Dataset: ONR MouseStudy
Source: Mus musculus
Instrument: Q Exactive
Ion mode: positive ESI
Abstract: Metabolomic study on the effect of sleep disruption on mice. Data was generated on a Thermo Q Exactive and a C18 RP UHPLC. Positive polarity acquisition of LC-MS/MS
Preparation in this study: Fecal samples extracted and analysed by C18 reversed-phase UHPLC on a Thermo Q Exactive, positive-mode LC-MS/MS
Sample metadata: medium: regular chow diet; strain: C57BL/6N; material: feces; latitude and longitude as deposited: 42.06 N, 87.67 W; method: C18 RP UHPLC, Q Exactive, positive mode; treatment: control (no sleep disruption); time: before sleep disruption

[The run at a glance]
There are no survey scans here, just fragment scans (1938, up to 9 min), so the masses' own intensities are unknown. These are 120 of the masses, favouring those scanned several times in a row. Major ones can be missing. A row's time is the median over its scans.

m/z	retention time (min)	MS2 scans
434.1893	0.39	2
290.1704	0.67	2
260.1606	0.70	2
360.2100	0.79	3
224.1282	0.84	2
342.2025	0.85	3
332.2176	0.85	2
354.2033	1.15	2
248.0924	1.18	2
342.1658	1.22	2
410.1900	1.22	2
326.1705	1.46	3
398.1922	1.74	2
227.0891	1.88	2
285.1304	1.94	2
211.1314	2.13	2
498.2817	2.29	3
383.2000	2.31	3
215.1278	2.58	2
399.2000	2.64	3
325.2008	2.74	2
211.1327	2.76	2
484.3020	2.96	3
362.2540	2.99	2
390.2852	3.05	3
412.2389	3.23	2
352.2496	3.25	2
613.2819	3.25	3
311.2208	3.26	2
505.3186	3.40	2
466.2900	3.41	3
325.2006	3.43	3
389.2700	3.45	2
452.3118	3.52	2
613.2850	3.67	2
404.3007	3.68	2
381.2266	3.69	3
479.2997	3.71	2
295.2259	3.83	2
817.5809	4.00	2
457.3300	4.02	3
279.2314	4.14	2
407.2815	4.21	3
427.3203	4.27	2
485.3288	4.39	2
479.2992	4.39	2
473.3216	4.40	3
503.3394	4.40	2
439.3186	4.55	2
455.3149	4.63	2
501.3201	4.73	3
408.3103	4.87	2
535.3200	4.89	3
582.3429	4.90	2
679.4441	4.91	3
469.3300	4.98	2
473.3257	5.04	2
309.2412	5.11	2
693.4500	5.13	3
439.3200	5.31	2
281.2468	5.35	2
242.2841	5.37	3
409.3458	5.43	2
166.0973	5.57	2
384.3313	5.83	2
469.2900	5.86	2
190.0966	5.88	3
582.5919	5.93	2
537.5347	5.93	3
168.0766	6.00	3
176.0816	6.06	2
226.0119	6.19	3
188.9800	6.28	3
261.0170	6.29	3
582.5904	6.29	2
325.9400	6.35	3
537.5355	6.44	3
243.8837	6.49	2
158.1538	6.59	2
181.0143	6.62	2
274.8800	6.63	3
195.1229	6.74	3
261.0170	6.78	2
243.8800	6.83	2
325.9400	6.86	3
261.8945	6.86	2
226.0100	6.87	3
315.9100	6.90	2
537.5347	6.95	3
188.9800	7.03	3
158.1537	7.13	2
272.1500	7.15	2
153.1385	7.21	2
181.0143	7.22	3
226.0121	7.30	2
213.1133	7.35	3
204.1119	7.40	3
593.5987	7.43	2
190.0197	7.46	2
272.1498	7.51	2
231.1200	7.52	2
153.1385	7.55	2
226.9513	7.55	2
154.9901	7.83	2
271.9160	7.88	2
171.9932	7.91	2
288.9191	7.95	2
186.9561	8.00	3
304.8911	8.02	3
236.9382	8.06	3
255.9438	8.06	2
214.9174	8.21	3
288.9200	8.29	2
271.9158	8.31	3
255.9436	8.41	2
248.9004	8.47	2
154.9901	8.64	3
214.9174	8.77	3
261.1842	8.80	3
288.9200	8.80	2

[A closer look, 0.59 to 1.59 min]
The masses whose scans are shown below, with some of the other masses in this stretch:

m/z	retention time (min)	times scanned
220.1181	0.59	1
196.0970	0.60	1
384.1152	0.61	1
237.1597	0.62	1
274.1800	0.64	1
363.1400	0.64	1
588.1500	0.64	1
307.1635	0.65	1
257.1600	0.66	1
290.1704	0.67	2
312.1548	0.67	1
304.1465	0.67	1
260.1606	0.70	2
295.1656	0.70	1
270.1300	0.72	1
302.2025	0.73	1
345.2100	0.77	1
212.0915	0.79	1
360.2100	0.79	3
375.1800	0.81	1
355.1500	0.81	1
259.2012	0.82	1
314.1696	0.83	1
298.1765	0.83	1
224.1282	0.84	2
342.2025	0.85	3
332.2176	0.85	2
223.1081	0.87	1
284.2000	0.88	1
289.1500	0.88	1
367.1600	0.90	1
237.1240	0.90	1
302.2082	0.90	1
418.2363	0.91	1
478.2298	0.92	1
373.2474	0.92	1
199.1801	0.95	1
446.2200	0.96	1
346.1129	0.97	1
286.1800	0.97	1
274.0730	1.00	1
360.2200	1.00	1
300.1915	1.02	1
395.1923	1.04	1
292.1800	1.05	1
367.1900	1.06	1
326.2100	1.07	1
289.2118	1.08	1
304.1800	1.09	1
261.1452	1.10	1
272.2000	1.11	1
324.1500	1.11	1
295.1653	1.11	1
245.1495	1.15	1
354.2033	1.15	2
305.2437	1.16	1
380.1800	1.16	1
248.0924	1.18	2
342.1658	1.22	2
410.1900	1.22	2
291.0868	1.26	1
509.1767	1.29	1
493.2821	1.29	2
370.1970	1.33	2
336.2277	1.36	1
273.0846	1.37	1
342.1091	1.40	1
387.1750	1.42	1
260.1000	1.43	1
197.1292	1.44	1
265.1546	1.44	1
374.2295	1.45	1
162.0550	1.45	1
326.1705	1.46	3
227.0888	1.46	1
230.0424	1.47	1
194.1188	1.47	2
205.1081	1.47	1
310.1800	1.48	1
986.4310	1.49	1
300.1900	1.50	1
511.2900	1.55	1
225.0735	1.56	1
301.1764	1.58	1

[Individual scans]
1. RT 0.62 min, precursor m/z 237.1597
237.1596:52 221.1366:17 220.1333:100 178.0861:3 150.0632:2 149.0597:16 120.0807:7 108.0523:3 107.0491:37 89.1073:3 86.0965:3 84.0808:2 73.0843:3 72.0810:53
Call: Tentatively N-(4-aminobutyl)-3-(4-hydroxyphenyl)propanimidic acid, NCCCCNC(=O)CCc1ccc(O)cc1 (C13H20N2O2, [M+H]+). Estimated probability 0.62.
Peaks:
72.0810 = C4H10N+
107.0491 = C7H7O+
120.0807 = C8H10N+
149.0597 = C9H9O2+ (loss of C4H12N2)
220.1333 = C13H18NO2+ (loss of NH3)
237.1596 = C13H21N2O2+ (precursor)
Candidates for C13H20N2O2 [M+H]+, with the chance of each:
62% N-(4-aminobutyl)-3-(4-hydroxyphenyl)propanimidic acid, NCCCCNC(=O)CCc1ccc(O)cc1
5% N-(4-aminobutyl)-3-(2-hydroxyphenyl)propanamide, NCCCCNC(=O)CCc1ccccc1O
33% not listed

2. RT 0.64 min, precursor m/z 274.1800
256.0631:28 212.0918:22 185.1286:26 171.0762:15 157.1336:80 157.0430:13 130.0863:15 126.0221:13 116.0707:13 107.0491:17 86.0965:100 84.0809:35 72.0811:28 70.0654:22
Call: Low-mass fragments fit 116.0707 C5H10NO2+, 86.0965 C5H12N+, 84.0809 C5H10N+, 72.0811 C4H10N+, 70.0654 C4H8N+. Possible markers: 86.0965 (leucine or isoleucine immonium), 84.0809 (lysine or pipecolate immonium), 70.0654 (proline immonium).

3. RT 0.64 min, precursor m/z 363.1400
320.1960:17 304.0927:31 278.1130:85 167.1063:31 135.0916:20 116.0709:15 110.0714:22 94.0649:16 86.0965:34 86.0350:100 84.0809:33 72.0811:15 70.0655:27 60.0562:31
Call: Low-mass fragments fit 135.0916 C8H11N2+, 116.0709 C5H10NO2+, 94.0649 C6H8N+, 86.0965 C5H12N+, 84.0809 C5H10N+, 72.0811 C4H10N+, 70.0655 C4H8N+. Possible markers: 86.0965 (leucine or isoleucine immonium), 84.0809 (lysine or pipecolate immonium), 70.0655 (proline immonium).

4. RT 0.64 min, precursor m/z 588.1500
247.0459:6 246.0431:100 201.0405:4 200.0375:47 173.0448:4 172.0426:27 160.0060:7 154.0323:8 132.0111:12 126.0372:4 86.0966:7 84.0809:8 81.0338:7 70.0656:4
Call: Low-mass fragments fit 86.0966 C5H12N+, 84.0809 C5H10N+, 81.0338 C5H5O+.

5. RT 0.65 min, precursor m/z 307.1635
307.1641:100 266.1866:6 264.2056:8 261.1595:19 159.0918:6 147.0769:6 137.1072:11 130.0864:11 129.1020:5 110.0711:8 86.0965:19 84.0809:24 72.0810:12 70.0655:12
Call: Tentative composition C16H23N2O4+. Estimated probability 0.74.
Peaks:
70.0655 = C4H8N+
72.0810 = C4H10N+
84.0809 = C5H10N+
86.0965 = C5H12N+
129.1020 = C6H13N2O+
130.0864 = C6H12NO2+
137.1072 = C8H13N2+
147.0769 = C5H11N2O3+
159.0918 = C10H11N2+
261.1595 = C15H21N2O2+ (loss of CH2O2)
307.1641 = C16H23N2O4+ (precursor)

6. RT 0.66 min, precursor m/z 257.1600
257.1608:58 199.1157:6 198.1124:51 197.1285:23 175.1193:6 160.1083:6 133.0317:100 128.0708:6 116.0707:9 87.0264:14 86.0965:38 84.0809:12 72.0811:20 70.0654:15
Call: Likely formula C11H20N4O3 ([M+H]+, ion C11H21N4O3+). Estimated probability 0.95.
Peaks:
70.0654 = C4H8N+
72.0811 = C4H10N+
84.0809 = C5H10N+
86.0965 = C5H12N+
116.0707 = C5H10NO2+
128.0708 = C6H10NO2+
160.1083 = C6H14N3O2+ (loss of C5H7NO)
175.1193 = C6H15N4O2+ (loss of C5H6O)
197.1285 = C10H17N2O2+ (loss of CH4N2O)
198.1124 = C10H16NO3+ (loss of CH5N3)
257.1608 = C11H21N4O3+ (precursor)
Candidates for C11H20N4O3 [M+H]+, with the chance of each:
12% N=C(N)NCCCCC(=O)N1CCCC1C(=O)O (in silico)
88% not listed

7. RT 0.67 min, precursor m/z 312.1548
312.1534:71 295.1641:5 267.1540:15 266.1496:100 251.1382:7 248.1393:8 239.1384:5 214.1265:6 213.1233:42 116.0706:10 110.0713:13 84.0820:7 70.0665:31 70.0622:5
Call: Tentative composition C12H23N3NaO5+. Another ion of the same compound would help confirm this.

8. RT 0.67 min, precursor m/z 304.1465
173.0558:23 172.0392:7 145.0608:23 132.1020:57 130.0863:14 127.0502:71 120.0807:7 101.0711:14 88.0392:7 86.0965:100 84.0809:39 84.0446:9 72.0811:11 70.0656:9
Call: Low-mass fragments fit 120.0807 C8H10N+, 101.0711 C4H9N2O+, 88.0392 C3H6NO2+, 86.0965 C5H12N+, 84.0809 C5H10N+, 84.0446 C4H6NO+, 72.0811 C4H10N+, 70.0656 C4H8N+. Possible markers: 86.0965 (leucine or isoleucine immonium), 84.0809 (lysine or pipecolate immonium).

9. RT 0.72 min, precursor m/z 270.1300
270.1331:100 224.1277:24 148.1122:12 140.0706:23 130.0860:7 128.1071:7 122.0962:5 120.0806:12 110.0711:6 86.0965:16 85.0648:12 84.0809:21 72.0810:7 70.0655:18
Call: Low-mass fragments fit 120.0806 C8H10N+, 86.0965 C5H12N+, 84.0809 C5H10N+, 72.0810 C4H10N+, 70.0655 C4H8N+. Possible markers: 120.0806 (phenylalanine immonium), 86.0965 (leucine or isoleucine immonium), 84.0809 (lysine or pipecolate immonium).

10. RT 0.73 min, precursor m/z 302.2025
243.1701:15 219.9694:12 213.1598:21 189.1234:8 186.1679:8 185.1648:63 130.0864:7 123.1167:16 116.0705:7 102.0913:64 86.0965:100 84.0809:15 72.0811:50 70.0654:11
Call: Low-mass fragments fit 86.0965 C5H12N+, 84.0809 C5H10N+, 72.0811 C4H10N+, 70.0654 C4H8N+. Possible markers: 86.0965 (leucine or isoleucine immonium).

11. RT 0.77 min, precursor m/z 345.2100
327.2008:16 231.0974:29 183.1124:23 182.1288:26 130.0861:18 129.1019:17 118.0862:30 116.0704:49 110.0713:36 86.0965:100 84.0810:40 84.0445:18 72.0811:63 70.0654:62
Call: Losses from the precursor: H2O to 327.2008. Low-mass fragments fit 118.0862 C5H12NO2+, 116.0704 C5H10NO2+, 86.0965 C5H12N+, 84.0810 C5H10N+, 84.0445 C4H6NO+, 72.0811 C4H10N+, 70.0654 C4H8N+. Possible markers: 86.0965 (leucine or isoleucine immonium), 84.0810 (lysine or pipecolate immonium), 84.0445 (glutamate or glutamine fragment).

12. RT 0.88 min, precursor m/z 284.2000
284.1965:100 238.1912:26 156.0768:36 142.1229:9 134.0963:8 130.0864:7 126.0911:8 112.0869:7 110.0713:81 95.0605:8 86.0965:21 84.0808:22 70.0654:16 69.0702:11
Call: Low-mass fragments fit 142.1229 C8H16NO+, 134.0963 C9H12N+, 86.0965 C5H12N+, 84.0808 C5H10N+, 70.0654 C4H8N+, 69.0702 C5H9+. Possible markers: 86.0965 (leucine or isoleucine immonium), 84.0808 (lysine or pipecolate immonium), 70.0654 (proline immonium).

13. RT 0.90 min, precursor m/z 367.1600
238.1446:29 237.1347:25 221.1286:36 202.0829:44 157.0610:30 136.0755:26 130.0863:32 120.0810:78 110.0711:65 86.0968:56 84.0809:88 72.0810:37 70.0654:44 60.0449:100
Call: [M+H]+ of C16H22N4O6; a weak lead is Ser-Asn-Phe, NC(=O)CC(NC(=O)C(N)CO)C(=O)NC(Cc1ccccc1)C(=O)O or something close to it. Estimated probability 0.52.
Peaks:
60.0449 = C2H6NO+
70.0654 = C4H8N+
72.0810 = C4H10N+
84.0809 = C5H10N+
86.0968 = C5H12N+
110.0711 = C5H8N3+
120.0810 = C8H10N+
130.0863 = C6H12NO2+
136.0755 = C8H10NO+
157.0610 = C6H9N2O3+
202.0829 = C7H12N3O4+
221.1286 = C12H17N2O2+
238.1446 = C13H20NO3+

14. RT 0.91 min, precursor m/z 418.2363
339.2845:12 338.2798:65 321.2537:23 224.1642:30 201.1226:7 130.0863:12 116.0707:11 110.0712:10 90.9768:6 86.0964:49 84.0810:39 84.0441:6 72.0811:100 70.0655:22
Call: Formula candidates: C19H36N3O5S+, score 0.17. Losses from the precursor: SO3 to 338.2798. Low-mass fragments fit 116.0707 C5H10NO2+, 86.0964 C5H12N+, 84.0810 C5H10N+, 84.0441 C4H6NO+, 72.0811 C4H10N+, 70.0655 C4H8N+. Possible markers: 86.0964 (leucine or isoleucine immonium), 84.0810 (lysine or pipecolate immonium), 70.0655 (proline immonium).

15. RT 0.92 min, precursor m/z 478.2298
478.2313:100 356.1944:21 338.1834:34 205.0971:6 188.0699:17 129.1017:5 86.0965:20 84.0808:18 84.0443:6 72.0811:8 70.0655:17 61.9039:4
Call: Low-mass fragments fit 86.0965 C5H12N+, 84.0808 C5H10N+, 84.0443 C4H6NO+, 72.0811 C4H10N+, 70.0655 C4H8N+. Possible markers: 86.0965 (leucine or isoleucine immonium), 84.0808 (lysine or pipecolate immonium), 84.0443 (glutamate or glutamine fragment).

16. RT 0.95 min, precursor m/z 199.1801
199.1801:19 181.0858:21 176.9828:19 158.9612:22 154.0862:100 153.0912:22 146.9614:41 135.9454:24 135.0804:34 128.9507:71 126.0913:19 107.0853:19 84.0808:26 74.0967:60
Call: Composition C11H23N2O+; not identified further. A better scan would help confirm this. Much of the strong signal is not assigned to this ion.

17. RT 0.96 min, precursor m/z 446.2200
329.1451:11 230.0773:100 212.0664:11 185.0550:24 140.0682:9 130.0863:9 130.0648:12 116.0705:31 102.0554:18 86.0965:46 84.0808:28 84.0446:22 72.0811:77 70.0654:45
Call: Low-mass fragments fit 130.0648 C9H8N+, 116.0705 C5H10NO2+, 102.0554 C4H8NO2+, 86.0965 C5H12N+, 84.0808 C5H10N+, 84.0446 C4H6NO+, 72.0811 C4H10N+, 70.0654 C4H8N+. Possible markers: 86.0965 (leucine or isoleucine immonium), 84.0808 (lysine or pipecolate immonium), 84.0446 (glutamate or glutamine fragment).

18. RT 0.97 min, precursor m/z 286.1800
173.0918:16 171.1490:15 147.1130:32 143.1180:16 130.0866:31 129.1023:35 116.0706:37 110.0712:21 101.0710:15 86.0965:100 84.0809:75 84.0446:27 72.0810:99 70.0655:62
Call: Formula candidates: C18H24NO2+, score 0.46. Low-mass fragments fit 130.0866 C6H12NO2+, 116.0706 C5H10NO2+, 86.0965 C5H12N+, 84.0809 C5H10N+, 84.0446 C4H6NO+, 72.0810 C4H10N+, 70.0655 C4H8N+. Possible markers: 86.0965 (leucine or isoleucine immonium), 84.0809 (lysine or pipecolate immonium), 84.0446 (glutamate or glutamine fragment).

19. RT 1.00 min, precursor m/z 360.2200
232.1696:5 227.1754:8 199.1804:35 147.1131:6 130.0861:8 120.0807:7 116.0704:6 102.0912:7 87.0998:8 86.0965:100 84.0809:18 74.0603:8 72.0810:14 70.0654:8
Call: Low-mass fragments fit 120.0807 C8H10N+, 116.0704 C5H10NO2+, 86.0965 C5H12N+, 84.0809 C5H10N+, 74.0603 C3H8NO+, 72.0810 C4H10N+, 70.0654 C4H8N+. Possible markers: 86.0965 (leucine or isoleucine immonium), 84.0809 (lysine or pipecolate immonium).

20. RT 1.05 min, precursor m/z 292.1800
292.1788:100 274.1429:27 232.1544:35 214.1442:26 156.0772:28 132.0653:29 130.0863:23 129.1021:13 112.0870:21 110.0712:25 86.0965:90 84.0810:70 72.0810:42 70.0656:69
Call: Formula candidates: C19H22N3+, score 0.10. Low-mass fragments fit 86.0965 C5H12N+, 84.0810 C5H10N+, 72.0810 C4H10N+, 70.0656 C4H8N+. Possible markers: 86.0965 (leucine or isoleucine immonium), 84.0810 (lysine or pipecolate immonium), 70.0656 (proline immonium).

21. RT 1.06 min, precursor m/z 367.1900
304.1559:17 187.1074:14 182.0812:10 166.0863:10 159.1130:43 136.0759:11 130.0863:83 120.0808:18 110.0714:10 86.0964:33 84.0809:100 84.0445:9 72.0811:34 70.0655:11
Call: Formula candidates: C15H31N2O6S+, score 0.16. Low-mass fragments fit 120.0808 C8H10N+, 86.0964 C5H12N+, 84.0809 C5H10N+, 84.0445 C4H6NO+, 72.0811 C4H10N+, 70.0655 C4H8N+. Possible markers: 120.0808 (phenylalanine immonium), 86.0964 (leucine or isoleucine immonium), 84.0809 (lysine or pipecolate immonium).

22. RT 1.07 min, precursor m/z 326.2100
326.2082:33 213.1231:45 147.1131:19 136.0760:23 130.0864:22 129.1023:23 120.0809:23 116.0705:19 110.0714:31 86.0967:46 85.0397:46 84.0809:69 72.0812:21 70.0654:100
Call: Low-mass fragments fit 136.0760 C8H10NO+, 120.0809 C8H10N+, 116.0705 C5H10NO2+, 86.0967 C5H12N+, 85.0397 C3H5N2O+, 84.0809 C5H10N+, 72.0812 C4H10N+, 70.0654 C4H8N+. Possible markers: 136.0760 (tyrosine immonium), 120.0809 (phenylalanine immonium), 86.0967 (leucine or isoleucine immonium).

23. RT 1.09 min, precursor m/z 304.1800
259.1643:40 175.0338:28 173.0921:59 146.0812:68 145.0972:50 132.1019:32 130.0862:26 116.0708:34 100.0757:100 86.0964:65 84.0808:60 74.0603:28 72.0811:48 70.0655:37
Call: Low-mass fragments fit 116.0708 C5H10NO2+, 86.0964 C5H12N+, 84.0808 C5H10N+, 74.0603 C3H8NO+, 72.0811 C4H10N+, 70.0655 C4H8N+. Possible markers: 86.0964 (leucine or isoleucine immonium), 84.0808 (lysine or pipecolate immonium), 70.0655 (proline immonium).

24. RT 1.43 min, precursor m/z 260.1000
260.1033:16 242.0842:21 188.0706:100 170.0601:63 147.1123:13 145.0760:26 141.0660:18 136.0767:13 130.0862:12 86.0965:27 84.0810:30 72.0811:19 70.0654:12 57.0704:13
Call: Low-mass fragments fit 147.1123 C6H15N2O2+, 145.0760 C9H9N2+, 136.0767 C8H10NO+, 86.0965 C5H12N+, 84.0810 C5H10N+, 72.0811 C4H10N+, 70.0654 C4H8N+, 57.0704 C4H9+. Possible markers: 86.0965 (leucine or isoleucine immonium), 84.0810 (lysine or pipecolate immonium).

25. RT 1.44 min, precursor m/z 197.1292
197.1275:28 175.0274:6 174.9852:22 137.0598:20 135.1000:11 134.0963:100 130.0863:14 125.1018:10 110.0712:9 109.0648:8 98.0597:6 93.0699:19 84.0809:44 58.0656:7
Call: Tentatively alpha-Amino-1H-pyrrole-1-hexanoic acid, NC(CCCCn1cccc1)C(=O)O (C10H16N2O2, [M+H]+). Estimated probability 0.58.
Peaks:
58.0656 = C3H8N+
84.0809 = C5H10N+
93.0699 = C7H9+
98.0597 = C5H8NO+ (loss of C5H9NO)
109.0648 = C7H9O+ (loss of C3H8N2O)
130.0863 = C6H12NO2+ (loss of C4H5N)
134.0963 = C9H12N+ (loss of CH5NO2)
137.0598 = C8H9O2+ (loss of C2H8N2)
197.1275 = C10H17N2O2+ (precursor)
Candidates for C10H16N2O2 [M+H]+, with the chance of each:
58% alpha-Amino-1H-pyrrole-1-hexanoic acid, NC(CCCCn1cccc1)C(=O)O
6% Amyclenomycin, NC1C=CC(CCC(N)C(=O)O)C=C1
36% not listed

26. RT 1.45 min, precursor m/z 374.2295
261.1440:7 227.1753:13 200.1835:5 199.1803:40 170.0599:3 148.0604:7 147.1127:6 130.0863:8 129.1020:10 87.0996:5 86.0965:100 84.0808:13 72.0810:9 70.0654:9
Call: [M+H]+ of C17H31N3O6; a weak lead is Ile-Ile-Glu, CCC(C)C(N)C(=O)NC(C(=O)NC(CCC(=O)O)C(=O)O)C(C)CC or something close to it. Estimated probability 0.51.
Peaks:
70.0654 = C4H8N+
72.0810 = C4H10N+
84.0808 = C5H10N+
86.0965 = C5H12N+
129.1020 = C6H13N2O+
130.0863 = C6H12NO2+
147.1127 = C6H15N2O2+
148.0604 = C5H10NO4+
199.1803 = C11H23N2O+
227.1753 = C12H23N2O2+
261.1440 = C11H21N2O5+
Candidates for C17H31N3O6 [M+H]+, with the chance of each:
16% Ile-Ile-Glu, CCC(C)C(N)C(=O)NC(C(=O)NC(CCC(=O)O)C(=O)O)C(C)CC
10% Leu-Leu-Glu, CC(C)CC(N)C(=O)NC(CC(C)C)C(=O)NC(CCC(=O)O)C(=O)O
7% Ile-Leu-Glu, CCC(C)C(N)C(=O)NC(CC(C)C)C(=O)NC(CCC(=O)O)C(=O)O
5% Leu-Ile-Glu, CCC(C)C(NC(=O)C(N)CC(C)C)C(=O)NC(CCC(=O)O)C(=O)O
62% not listed

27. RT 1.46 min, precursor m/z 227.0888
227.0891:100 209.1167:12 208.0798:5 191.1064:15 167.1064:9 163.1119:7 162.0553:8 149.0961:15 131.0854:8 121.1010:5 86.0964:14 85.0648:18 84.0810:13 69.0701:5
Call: Low-mass fragments fit 84.0810 C5H10N+, 69.0701 C5H9+. Possible markers: 84.0810 (lysine or pipecolate immonium).

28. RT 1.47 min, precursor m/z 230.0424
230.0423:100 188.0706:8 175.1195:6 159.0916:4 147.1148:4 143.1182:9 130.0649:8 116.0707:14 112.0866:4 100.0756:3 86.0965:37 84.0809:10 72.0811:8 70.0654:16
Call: Composition C10H9NNaO4+; not identified further. Another ion of the same compound would help confirm this.

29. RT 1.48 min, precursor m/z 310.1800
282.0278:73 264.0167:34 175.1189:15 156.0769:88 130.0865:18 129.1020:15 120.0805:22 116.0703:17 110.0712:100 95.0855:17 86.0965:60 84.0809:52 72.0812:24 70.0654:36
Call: Low-mass fragments fit 130.0865 C6H12NO2+, 120.0805 C8H10N+, 116.0703 C5H10NO2+, 95.0855 C7H11+, 86.0965 C5H12N+, 84.0809 C5H10N+, 72.0812 C4H10N+, 70.0654 C4H8N+. Possible markers: 120.0805 (phenylalanine immonium), 86.0965 (leucine or isoleucine immonium), 84.0809 (lysine or pipecolate immonium).

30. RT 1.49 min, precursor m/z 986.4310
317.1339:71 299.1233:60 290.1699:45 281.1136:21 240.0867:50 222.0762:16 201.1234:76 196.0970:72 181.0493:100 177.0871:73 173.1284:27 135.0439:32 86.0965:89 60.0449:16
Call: Low-mass fragments fit 86.0965 C5H12N+, 60.0449 C2H6NO+. Possible markers: 86.0965 (leucine or isoleucine immonium).

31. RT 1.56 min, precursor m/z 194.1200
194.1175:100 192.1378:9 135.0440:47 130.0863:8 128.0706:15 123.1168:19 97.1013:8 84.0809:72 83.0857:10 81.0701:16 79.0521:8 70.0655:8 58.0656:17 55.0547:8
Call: Low-mass fragments fit 58.0656 C3H8N+, 55.0547 C4H7+.

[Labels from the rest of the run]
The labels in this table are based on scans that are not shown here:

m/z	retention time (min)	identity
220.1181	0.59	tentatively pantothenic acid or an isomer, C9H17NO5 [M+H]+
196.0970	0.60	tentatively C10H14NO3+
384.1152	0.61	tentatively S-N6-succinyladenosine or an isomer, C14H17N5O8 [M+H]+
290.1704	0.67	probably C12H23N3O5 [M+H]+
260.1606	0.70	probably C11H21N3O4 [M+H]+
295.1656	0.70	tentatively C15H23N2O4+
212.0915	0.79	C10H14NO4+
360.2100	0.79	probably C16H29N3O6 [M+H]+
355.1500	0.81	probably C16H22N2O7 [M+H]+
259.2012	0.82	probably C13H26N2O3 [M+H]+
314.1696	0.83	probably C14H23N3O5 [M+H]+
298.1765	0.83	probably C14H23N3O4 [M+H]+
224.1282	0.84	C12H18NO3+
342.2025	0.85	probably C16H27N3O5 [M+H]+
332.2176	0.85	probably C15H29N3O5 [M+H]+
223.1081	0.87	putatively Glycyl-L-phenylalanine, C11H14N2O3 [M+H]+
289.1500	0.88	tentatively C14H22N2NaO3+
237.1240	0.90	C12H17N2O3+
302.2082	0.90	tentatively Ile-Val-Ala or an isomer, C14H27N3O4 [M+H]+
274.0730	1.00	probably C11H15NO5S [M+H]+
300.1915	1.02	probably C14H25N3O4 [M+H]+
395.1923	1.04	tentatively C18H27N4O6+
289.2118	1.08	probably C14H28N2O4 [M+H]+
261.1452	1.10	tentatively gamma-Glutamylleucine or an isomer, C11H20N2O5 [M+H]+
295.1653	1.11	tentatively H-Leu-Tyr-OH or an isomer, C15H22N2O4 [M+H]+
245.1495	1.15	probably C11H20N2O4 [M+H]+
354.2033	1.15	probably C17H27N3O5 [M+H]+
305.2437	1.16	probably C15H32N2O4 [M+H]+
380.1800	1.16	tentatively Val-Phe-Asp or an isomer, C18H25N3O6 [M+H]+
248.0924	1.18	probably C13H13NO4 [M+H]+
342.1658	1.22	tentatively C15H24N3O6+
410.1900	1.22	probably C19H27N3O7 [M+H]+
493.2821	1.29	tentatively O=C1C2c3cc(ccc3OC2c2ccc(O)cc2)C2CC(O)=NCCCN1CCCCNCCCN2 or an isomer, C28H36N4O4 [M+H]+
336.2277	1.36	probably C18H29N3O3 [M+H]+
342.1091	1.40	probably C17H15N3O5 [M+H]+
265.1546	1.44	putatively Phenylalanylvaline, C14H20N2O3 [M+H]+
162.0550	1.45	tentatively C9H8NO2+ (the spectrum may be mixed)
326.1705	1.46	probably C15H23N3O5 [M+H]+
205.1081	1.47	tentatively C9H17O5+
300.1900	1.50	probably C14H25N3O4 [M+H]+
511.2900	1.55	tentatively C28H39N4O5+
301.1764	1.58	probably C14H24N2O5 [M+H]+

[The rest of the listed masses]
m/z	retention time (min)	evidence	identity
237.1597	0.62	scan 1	tentatively N-(4-aminobutyl)-3-(4-hydroxyphenyl)propanimidic acid, C13H20N2O2 [M+H]+
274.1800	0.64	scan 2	unassigned
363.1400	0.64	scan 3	unassigned
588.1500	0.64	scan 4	unassigned
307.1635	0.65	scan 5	tentatively C16H23N2O4+
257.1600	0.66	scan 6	probably C11H20N4O3 [M+H]+
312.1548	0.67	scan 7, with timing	probably [M+Na]+ of the molecule that gives 290.1704 (C12H23N3O5)
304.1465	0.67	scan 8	unassigned
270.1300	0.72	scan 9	unassigned
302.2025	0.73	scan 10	unassigned
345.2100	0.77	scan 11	unassigned
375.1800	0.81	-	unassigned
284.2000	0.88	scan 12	unassigned
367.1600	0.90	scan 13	tentatively Ser-Asn-Phe or an isomer, C16H22N4O6 [M+H]+
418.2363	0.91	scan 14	unassigned
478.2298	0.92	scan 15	unassigned
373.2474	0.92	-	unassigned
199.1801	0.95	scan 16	probably C11H23N2O+ (the spectrum may be mixed)
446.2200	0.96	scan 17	unassigned
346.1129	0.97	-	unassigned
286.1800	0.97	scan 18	unassigned
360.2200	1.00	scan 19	unassigned
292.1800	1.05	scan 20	unassigned
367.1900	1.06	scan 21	unassigned
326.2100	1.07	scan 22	unassigned
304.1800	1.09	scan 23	unassigned
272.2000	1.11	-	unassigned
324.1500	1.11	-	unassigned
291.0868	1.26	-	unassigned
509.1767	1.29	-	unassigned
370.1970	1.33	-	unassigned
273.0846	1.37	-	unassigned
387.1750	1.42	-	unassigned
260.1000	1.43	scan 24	unassigned
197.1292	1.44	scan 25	tentatively alpha-Amino-1H-pyrrole-1-hexanoic acid, C10H16N2O2 [M+H]+
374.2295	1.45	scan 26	tentatively Ile-Ile-Glu or an isomer, C17H31N3O6 [M+H]+
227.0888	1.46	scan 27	unassigned
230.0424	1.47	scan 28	probably C10H9NNaO4+
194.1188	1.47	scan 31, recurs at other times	unassigned (perhaps background, or a peak's tail)
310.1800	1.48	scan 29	unassigned
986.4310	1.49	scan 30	unassigned
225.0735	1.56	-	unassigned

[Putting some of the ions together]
- At 0.67 min, 2 masses probably come from one molecule, C12H23N3O5: 290.1704 [M+H]+ and 312.1548 [M+Na]+.